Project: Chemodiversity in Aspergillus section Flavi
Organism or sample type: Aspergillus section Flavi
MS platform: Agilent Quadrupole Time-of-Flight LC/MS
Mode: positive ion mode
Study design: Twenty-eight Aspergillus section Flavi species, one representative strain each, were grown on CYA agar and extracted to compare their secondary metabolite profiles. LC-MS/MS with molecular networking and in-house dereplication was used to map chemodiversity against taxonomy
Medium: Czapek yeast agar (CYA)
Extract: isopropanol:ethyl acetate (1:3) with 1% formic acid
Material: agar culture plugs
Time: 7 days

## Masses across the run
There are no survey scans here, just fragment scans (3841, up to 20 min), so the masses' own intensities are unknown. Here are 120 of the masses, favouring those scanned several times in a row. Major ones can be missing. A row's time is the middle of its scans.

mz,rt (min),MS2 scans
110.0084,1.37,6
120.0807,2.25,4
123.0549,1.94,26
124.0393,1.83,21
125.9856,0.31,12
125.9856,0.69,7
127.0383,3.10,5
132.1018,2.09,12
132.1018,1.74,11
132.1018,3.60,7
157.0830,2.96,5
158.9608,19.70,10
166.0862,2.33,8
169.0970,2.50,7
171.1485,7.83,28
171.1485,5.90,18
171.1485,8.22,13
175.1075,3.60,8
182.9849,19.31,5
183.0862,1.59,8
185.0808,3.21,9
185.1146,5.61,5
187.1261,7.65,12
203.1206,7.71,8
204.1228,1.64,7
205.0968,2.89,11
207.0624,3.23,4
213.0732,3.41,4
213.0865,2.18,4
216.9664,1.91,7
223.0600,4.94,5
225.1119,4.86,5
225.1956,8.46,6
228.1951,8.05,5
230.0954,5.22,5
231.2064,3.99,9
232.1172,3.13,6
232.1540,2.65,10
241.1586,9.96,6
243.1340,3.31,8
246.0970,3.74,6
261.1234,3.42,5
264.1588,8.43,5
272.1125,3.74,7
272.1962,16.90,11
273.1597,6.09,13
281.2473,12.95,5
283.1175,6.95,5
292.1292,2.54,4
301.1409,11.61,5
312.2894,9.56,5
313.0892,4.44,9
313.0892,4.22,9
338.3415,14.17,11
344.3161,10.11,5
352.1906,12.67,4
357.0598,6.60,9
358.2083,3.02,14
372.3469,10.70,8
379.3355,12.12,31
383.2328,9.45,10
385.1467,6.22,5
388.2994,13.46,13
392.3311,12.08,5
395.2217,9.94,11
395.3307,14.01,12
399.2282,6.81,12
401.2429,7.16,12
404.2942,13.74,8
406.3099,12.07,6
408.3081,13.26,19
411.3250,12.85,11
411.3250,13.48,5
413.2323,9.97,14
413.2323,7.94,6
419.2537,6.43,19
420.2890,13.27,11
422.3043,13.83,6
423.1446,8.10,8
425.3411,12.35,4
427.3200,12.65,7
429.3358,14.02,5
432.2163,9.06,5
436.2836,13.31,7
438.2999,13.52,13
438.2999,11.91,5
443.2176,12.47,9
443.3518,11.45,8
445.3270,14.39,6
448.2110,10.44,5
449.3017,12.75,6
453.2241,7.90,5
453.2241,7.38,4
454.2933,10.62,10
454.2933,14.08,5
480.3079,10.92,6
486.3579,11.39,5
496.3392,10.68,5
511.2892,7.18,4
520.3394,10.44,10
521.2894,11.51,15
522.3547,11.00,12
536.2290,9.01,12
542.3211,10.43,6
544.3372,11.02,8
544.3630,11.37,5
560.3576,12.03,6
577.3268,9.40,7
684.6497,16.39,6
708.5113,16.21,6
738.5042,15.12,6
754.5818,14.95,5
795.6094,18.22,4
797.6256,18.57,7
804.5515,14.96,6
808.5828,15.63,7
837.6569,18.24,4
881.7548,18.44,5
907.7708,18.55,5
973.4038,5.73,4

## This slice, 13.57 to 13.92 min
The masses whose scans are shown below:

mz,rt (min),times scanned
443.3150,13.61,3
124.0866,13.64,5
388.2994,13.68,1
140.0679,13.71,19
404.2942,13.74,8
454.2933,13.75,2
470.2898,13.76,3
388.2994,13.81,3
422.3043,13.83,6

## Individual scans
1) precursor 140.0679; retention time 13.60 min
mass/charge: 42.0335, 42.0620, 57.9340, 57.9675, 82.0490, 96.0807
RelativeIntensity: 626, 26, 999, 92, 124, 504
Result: Tentative composition C5H11NNaO2+. This scan alone may not settle the call.

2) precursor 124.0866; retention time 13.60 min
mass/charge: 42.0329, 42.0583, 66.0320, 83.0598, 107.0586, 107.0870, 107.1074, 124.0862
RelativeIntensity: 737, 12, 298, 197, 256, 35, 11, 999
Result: [M+H]+ of C6H9N3; best candidate, uncertain: 3,3'-Iminobispropanenitrile, N#CCCNCCC#N. This scan alone may not settle the call. Confidence 0.51.
Assigned peaks:
m/z 42.0329 C2H4N+ (loss of C4H6N2)
m/z 83.0598 C4H7N2+ (loss of C2H3N)
m/z 124.0862 C6H10N3+ precursor
Chance of each structure for C6H9N3 [M+H]+:
3,3'-Iminobispropanenitrile, N#CCCNCCC#N: 0.51
2,5-dimethylpyrimidin-4-amine, Cc1ncc(C)c(N)n1: 0.05
none of these: 0.44

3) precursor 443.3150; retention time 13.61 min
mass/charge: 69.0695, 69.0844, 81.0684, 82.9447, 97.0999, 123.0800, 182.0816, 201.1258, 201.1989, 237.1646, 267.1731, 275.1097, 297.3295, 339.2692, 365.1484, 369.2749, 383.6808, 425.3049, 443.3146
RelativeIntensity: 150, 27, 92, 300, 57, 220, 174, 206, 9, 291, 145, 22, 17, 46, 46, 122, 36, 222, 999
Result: Tentative composition C28H43O4+.

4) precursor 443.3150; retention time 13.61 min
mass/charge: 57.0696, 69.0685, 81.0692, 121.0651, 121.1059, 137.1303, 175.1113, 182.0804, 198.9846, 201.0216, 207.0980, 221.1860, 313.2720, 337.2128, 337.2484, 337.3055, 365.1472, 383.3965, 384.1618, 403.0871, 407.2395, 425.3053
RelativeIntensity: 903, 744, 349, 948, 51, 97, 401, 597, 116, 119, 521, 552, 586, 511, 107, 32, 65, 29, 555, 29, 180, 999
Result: Tentative composition C28H43O4+. Confidence 0.88.
Assigned peaks:
m/z 57.0696 C4H9+
m/z 81.0692 C6H9+
m/z 121.0651 C8H9O+
m/z 175.1113 C12H15O+
m/z 313.2720 C19H37O3+ (loss of C9H6O)
m/z 425.3053 C28H41O3+ (loss of H2O)

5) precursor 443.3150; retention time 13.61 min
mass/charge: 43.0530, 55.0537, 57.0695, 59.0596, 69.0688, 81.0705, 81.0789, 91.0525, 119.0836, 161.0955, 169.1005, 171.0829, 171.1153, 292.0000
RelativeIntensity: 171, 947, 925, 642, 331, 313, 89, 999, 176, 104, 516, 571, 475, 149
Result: Tentative composition C28H43O4+.

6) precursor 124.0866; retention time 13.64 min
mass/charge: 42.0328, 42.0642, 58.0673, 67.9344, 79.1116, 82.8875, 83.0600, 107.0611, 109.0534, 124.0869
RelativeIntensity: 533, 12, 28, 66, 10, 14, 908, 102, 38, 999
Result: Composition C6H10N3+; not identified further. This scan alone may not settle the call. Confidence 0.96.
Assigned peaks:
m/z 42.0328 C2H4N+ (loss of C4H6N2)
m/z 83.0600 C4H7N2+ (loss of C2H3N)
m/z 107.0611 C6H7N2+ (loss of NH3)
m/z 124.0869 C6H10N3+ precursor

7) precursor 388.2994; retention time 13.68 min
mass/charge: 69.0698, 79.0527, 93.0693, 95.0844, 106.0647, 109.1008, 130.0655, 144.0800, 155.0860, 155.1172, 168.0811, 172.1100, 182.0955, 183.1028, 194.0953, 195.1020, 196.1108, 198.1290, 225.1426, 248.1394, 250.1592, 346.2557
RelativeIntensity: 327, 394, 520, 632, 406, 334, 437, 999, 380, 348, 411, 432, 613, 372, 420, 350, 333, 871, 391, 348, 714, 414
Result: Composition C28H38N+; not identified further. This scan alone may not settle the call. Confidence 0.92.
Assigned peaks:
m/z 69.0698 C5H9+
m/z 93.0693 C7H9+
m/z 95.0844 C7H11+
m/z 106.0647 C7H8N+
m/z 109.1008 C8H13+
m/z 130.0655 C9H8N+
m/z 144.0800 C10H10N+
m/z 155.0860 C12H11+
m/z 168.0811 C12H10N+
m/z 182.0955 C13H12N+
m/z 194.0953 C14H12N+ (loss of C14H26)
m/z 196.1108 C14H14N+ (loss of C14H24)
m/z 250.1592 C18H20N+ (loss of C10H18)

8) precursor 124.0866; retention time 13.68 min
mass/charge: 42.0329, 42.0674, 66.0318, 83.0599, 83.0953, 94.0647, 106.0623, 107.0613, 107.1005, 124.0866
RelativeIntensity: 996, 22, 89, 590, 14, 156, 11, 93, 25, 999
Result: Composition C6H10N3+; not identified further. This scan alone may not settle the call. Confidence 0.96.
Assigned peaks:
m/z 42.0329 C2H4N+ (loss of C4H6N2)
m/z 83.0599 C4H7N2+ (loss of C2H3N)
m/z 124.0866 C6H10N3+ precursor

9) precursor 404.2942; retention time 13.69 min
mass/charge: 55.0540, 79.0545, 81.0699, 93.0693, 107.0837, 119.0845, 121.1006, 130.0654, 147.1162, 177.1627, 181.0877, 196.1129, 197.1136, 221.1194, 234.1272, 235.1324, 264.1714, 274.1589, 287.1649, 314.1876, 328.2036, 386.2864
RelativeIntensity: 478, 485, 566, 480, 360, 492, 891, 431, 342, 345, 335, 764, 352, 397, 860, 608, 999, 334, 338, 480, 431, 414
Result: Composition C28H38NO+; not identified further. This scan alone may not settle the call.

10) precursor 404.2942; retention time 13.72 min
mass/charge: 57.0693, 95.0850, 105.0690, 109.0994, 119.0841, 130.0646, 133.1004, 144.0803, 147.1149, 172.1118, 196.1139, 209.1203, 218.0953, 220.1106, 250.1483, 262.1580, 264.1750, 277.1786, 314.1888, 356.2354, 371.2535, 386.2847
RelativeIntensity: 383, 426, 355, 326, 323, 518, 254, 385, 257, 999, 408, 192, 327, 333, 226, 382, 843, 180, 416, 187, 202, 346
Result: Tentative composition C28H38NO+. Confidence 0.57.
Assigned peaks:
m/z 57.0693 C4H9+
m/z 95.0850 C7H11+
m/z 105.0690 C8H9+
m/z 130.0646 C9H8N+
m/z 133.1004 C10H13+
m/z 144.0803 C10H10N+
m/z 172.1118 C12H14N+
m/z 209.1203 C15H15N+•
m/z 218.0953 C16H12N+ (loss of C12H26O)
m/z 262.1580 C19H20N+ (loss of C9H18O)
m/z 264.1750 C19H22N+ (loss of C9H16O)
m/z 356.2354 C26H30N+
m/z 386.2847 C28H36N+ (loss of H2O)

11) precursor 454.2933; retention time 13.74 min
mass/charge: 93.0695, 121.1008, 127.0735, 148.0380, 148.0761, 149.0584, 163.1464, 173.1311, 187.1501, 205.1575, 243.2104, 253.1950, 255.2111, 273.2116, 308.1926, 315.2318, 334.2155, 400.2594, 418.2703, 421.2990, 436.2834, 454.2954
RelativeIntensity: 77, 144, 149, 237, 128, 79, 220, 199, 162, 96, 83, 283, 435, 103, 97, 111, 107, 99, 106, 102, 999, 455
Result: Tentative composition C28H40NO4+. This scan alone may not settle the call. Confidence 0.81.
Assigned peaks:
m/z 93.0695 C7H9+
m/z 121.1008 C9H13+
m/z 148.0380 C8H6NO2+
m/z 148.0761 C9H10NO+
m/z 205.1575 C14H21O+
m/z 243.2104 C18H27+
m/z 253.1950 C19H25+
m/z 255.2111 C19H27+ (loss of C9H13NO4)
m/z 315.2318 C21H31O2+ (loss of C7H9NO2)
m/z 334.2155 C23H28NO+ (loss of C5H12O3)
m/z 436.2834 C28H38NO3+ (loss of H2O)
m/z 454.2954 C28H40NO4+ precursor

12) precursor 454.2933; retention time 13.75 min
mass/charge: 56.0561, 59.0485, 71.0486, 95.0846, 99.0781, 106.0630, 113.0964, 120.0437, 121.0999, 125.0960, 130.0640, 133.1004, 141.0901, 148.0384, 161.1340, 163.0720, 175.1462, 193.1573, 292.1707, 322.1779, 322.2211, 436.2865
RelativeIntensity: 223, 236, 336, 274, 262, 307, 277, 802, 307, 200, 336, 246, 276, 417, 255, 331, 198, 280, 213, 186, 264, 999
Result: Tentative composition C28H40NO4+. This scan alone may not settle the call.

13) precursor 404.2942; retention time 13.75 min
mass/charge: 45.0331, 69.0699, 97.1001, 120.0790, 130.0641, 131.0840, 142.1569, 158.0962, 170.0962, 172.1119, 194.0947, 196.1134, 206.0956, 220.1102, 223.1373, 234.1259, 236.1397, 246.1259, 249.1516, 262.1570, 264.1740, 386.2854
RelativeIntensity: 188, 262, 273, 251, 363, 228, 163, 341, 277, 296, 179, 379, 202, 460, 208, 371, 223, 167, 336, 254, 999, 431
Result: Tentative composition C28H38NO+.

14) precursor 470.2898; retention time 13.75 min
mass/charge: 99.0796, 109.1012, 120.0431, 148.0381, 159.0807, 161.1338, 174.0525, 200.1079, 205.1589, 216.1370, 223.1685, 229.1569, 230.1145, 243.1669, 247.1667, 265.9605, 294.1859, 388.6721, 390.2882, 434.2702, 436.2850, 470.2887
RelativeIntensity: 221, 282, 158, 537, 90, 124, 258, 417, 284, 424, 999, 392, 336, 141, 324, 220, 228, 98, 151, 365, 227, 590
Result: Tentative composition C28H40NO5+. Confidence 0.57.
Assigned peaks:
m/z 99.0796 C6H11O+
m/z 109.1012 C8H13+
m/z 148.0381 C8H6NO2+
m/z 159.0807 C11H11O+
m/z 205.1589 C14H21O+
m/z 216.1370 C14H18NO+
m/z 223.1685 C14H23O2+
m/z 294.1859 C20H24NO+ (loss of C8H16O4)
m/z 470.2887 C28H40NO5+ precursor

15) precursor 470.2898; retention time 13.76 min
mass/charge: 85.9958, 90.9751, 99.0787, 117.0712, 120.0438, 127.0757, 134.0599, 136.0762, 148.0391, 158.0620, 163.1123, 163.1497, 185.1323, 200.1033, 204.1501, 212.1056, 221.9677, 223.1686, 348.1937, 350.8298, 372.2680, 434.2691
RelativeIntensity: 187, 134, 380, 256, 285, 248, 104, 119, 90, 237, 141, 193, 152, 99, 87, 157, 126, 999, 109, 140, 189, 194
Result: Tentative composition C28H40NO5+. Confidence 0.83.
Assigned peaks:
m/z 120.0438 C7H6NO+
m/z 127.0757 C7H11O2+
m/z 134.0599 C8H8NO+
m/z 136.0762 C8H10NO+
m/z 148.0391 C8H6NO2+
m/z 163.1123 C11H15O+
m/z 185.1323 C14H17+
m/z 223.1686 C14H23O2+
m/z 348.1937 C20H28O5+•
m/z 372.2680 C27H34N+
m/z 434.2691 C28H36NO3+ (loss of 2 H2O)

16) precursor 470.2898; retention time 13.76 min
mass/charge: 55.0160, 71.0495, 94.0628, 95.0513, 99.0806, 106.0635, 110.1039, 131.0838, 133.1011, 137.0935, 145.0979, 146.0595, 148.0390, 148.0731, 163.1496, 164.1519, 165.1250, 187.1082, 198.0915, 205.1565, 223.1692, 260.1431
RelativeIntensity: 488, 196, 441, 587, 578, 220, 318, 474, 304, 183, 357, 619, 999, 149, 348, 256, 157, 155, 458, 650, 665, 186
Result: Composition C28H40NO5+; not identified further.

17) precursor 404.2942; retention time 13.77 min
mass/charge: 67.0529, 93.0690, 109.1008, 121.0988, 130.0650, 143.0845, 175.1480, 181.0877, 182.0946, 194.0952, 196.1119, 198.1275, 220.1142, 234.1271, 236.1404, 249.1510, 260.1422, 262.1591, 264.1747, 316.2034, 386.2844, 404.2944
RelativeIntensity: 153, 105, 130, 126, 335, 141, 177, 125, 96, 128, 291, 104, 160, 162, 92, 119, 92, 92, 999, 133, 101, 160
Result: Tentative composition C28H38NO+. Confidence 0.59.
Assigned peaks:
m/z 93.0690 C7H9+
m/z 109.1008 C8H13+
m/z 130.0650 C9H8N+
m/z 143.0845 C11H11+
m/z 175.1480 C13H19+
m/z 181.0877 C13H11N+•
m/z 194.0952 C14H12N+
m/z 196.1119 C14H14N+
m/z 198.1275 C14H16N+
m/z 234.1271 C17H16N+ (loss of C11H22O)
m/z 249.1510 C18H19N+•
m/z 260.1422 C19H18N+ (loss of C9H20O)
m/z 262.1591 C19H20N+ (loss of C9H18O)
m/z 264.1747 C19H22N+ (loss of C9H16O)
m/z 386.2844 C28H36N+ (loss of H2O)
m/z 404.2944 C28H38NO+ precursor

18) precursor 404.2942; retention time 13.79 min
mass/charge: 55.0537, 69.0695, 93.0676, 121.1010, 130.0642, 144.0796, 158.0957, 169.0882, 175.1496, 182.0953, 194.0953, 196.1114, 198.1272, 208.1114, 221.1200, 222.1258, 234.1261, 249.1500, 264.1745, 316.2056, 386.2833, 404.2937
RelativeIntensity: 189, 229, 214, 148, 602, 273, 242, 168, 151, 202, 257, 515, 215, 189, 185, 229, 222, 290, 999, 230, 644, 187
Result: C28H38NO+; most likely C28H37NO as [M+H]+. No structure assigned. Confidence 0.84.
Assigned peaks:
m/z 55.0537 C4H7+
m/z 69.0695 C5H9+
m/z 121.1010 C9H13+
m/z 130.0642 C9H8N+
m/z 144.0796 C10H10N+
m/z 158.0957 C11H12N+
m/z 169.0882 C12H11N+•
m/z 182.0953 C13H12N+
m/z 194.0953 C14H12N+
m/z 196.1114 C14H14N+
m/z 198.1272 C14H16N+
m/z 208.1114 C15H14N+ (loss of C13H24O)
m/z 221.1200 C16H15N+•
m/z 249.1500 C18H19N+•
m/z 264.1745 C19H22N+ (loss of C9H16O)
m/z 316.2056 C23H26N+ (loss of C5H12O)
m/z 386.2833 C28H36N+ (loss of H2O)
m/z 404.2937 C28H38NO+ precursor
Chance of each structure for C28H37NO [M+H]+:
C=C(C)C1=C(c2c[nH]c3ccccc23)C2C(C)CCC3(C)C(C)CCC(O)C23CC1: 0.13
CC1CCC2(C)C(C)CCC(O)C23CCC2=C(c4c[nH]c5cccc(c45)C2(C)C)C13: 0.03
none of these: 0.84

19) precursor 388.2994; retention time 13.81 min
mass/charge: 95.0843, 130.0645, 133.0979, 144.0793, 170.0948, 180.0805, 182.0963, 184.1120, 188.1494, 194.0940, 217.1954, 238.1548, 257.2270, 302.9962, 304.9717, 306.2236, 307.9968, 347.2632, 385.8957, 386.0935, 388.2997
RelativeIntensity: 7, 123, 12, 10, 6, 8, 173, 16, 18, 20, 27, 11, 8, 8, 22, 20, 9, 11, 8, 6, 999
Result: Tentative composition C28H38N+. Confidence 0.86.
Assigned peaks:
m/z 130.0645 C9H8N+
m/z 180.0805 C13H10N+
m/z 182.0963 C13H12N+
m/z 184.1120 C13H14N+
m/z 217.1954 C16H25+ (loss of C12H13N)
m/z 257.2270 C19H29+ (loss of C9H9N)
m/z 388.2997 C28H38N+ precursor
Chance of each structure for C28H37N [M+H]+:
CC1CCC2C(CCC3C2CCC2(C)C(c4ccc5cnccc5c4)CCC32)C1: 0.09
CC1CCC2(C)C(CCC3C4CC=C(n5ccc6ccccc65)C4(C)CCC32)C1: 0.09
1-(1-phenyltridecyl)isoquinoline, CCCCCCCCCCCCC(c1ccccc1)c1nccc2ccccc12: 0.07
none of these: 0.75

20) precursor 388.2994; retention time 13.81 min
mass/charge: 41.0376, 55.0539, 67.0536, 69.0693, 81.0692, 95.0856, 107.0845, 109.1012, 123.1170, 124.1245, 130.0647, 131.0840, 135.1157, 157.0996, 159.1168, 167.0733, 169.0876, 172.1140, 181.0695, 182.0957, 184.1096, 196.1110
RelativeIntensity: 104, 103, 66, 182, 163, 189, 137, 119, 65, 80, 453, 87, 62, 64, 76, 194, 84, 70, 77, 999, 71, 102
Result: Tentative composition C28H38N+. This scan alone may not settle the call. Confidence 0.90.
Assigned peaks:
m/z 41.0376 C3H5+
m/z 55.0539 C4H7+
m/z 67.0536 C5H7+
m/z 69.0693 C5H9+
m/z 81.0692 C6H9+
m/z 95.0856 C7H11+
m/z 107.0845 C8H11+
m/z 109.1012 C8H13+
m/z 123.1170 C9H15+
m/z 130.0647 C9H8N+
m/z 135.1157 C10H15+
m/z 159.1168 C12H15+
m/z 167.0733 C12H9N+•
m/z 182.0957 C13H12N+
m/z 196.1110 C14H14N+ (loss of C14H24)

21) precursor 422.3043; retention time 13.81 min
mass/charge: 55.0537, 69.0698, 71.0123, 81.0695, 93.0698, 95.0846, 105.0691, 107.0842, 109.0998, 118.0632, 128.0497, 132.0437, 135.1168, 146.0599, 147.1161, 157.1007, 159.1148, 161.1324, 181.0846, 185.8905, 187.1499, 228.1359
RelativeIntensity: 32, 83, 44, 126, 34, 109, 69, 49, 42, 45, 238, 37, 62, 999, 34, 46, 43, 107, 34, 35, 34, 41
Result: Tentative composition C28H40NO2+. Confidence 0.82.
Assigned peaks:
m/z 69.0698 C5H9+
m/z 71.0123 C3H3O2+
m/z 81.0695 C6H9+
m/z 95.0846 C7H11+
m/z 105.0691 C8H9+
m/z 128.0497 C9H6N+
m/z 135.1168 C10H15+
m/z 146.0599 C9H8NO+
m/z 157.1007 C12H13+
m/z 161.1324 C12H17+

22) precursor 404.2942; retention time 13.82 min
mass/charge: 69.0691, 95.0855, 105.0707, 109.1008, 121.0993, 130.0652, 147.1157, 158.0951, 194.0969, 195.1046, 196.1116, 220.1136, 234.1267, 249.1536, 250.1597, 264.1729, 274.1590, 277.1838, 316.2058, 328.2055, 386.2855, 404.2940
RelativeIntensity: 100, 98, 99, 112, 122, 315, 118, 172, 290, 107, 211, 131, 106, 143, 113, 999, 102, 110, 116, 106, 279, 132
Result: C28H38NO+; most likely C28H37NO as [M+H]+. No structure assigned.

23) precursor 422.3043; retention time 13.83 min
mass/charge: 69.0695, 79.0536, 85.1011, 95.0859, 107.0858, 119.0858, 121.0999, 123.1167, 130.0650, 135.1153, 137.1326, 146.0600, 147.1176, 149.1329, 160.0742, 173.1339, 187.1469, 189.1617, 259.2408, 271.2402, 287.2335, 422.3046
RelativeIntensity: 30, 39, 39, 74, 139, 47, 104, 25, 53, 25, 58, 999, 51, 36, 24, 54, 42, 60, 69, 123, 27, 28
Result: C28H40NO2+; most likely C28H39NO2 as [M+H]+. No structure assigned. Confidence 0.71.
Assigned peaks:
m/z 95.0859 C7H11+
m/z 107.0858 C8H11+
m/z 119.0858 C9H11+
m/z 130.0650 C9H8N+
m/z 137.1326 C10H17+
m/z 146.0600 C9H8NO+
m/z 187.1469 C14H19+
m/z 259.2408 C19H31+ (loss of C9H9NO2)
m/z 422.3046 C28H40NO2+ precursor

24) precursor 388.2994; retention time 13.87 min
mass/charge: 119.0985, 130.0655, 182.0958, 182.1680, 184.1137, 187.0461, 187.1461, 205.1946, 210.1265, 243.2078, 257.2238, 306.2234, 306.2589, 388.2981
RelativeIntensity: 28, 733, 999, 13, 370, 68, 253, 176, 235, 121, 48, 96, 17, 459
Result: Tentative composition C28H38N+. Confidence 0.79.
Assigned peaks:
m/z 130.0655 C9H8N+
m/z 182.0958 C13H12N+
m/z 205.1946 C15H25+ (loss of C13H13N)
m/z 210.1265 C15H16N+ (loss of C13H22)
m/z 388.2981 C28H38N+ precursor
Chance of each structure for C28H37N [M+H]+:
CC12CCCCC1CCC1C2CCC2(C)C(c3ccc4ccncc4c3)CCC12: 0.11
CC1CCC2(C)C(CCC3C4CC=C(n5ccc6ccccc65)C4(C)CCC32)C1: 0.04
none of these: 0.85

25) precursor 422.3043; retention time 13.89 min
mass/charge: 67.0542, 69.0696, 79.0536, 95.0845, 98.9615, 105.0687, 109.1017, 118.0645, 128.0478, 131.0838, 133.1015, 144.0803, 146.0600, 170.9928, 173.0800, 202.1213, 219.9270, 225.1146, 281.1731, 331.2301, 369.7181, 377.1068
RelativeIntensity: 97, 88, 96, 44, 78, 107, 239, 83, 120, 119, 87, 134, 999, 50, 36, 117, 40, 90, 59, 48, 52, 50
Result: Tentative composition C28H40NO2+. Confidence 0.83.
Assigned peaks:
m/z 67.0542 C5H7+
m/z 69.0696 C5H9+
m/z 79.0536 C6H7+
m/z 95.0845 C7H11+
m/z 105.0687 C8H9+
m/z 109.1017 C8H13+
m/z 118.0645 C8H8N+
m/z 133.1015 C10H13+
m/z 144.0803 C10H10N+
m/z 146.0600 C9H8NO+
m/z 202.1213 C13H16NO+

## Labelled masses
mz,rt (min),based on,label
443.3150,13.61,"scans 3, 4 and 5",tentatively C28H43O4+
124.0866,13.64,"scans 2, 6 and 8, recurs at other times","tentatively 3,3'-Iminobispropanenitrile, C6H9N3 [M+H]+ (perhaps background, or a peak's tail)"
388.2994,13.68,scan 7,probably C28H38N+
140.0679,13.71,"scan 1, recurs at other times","tentatively C5H11NNaO2+ (perhaps background, or a peak's tail)"
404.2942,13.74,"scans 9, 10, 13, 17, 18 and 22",probably C28H37NO [M+H]+
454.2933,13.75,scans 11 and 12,tentatively C28H40NO4+
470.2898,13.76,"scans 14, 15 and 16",tentatively C28H40NO5+
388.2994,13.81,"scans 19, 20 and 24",tentatively C28H38N+
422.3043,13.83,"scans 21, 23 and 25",probably C28H39NO2 [M+H]+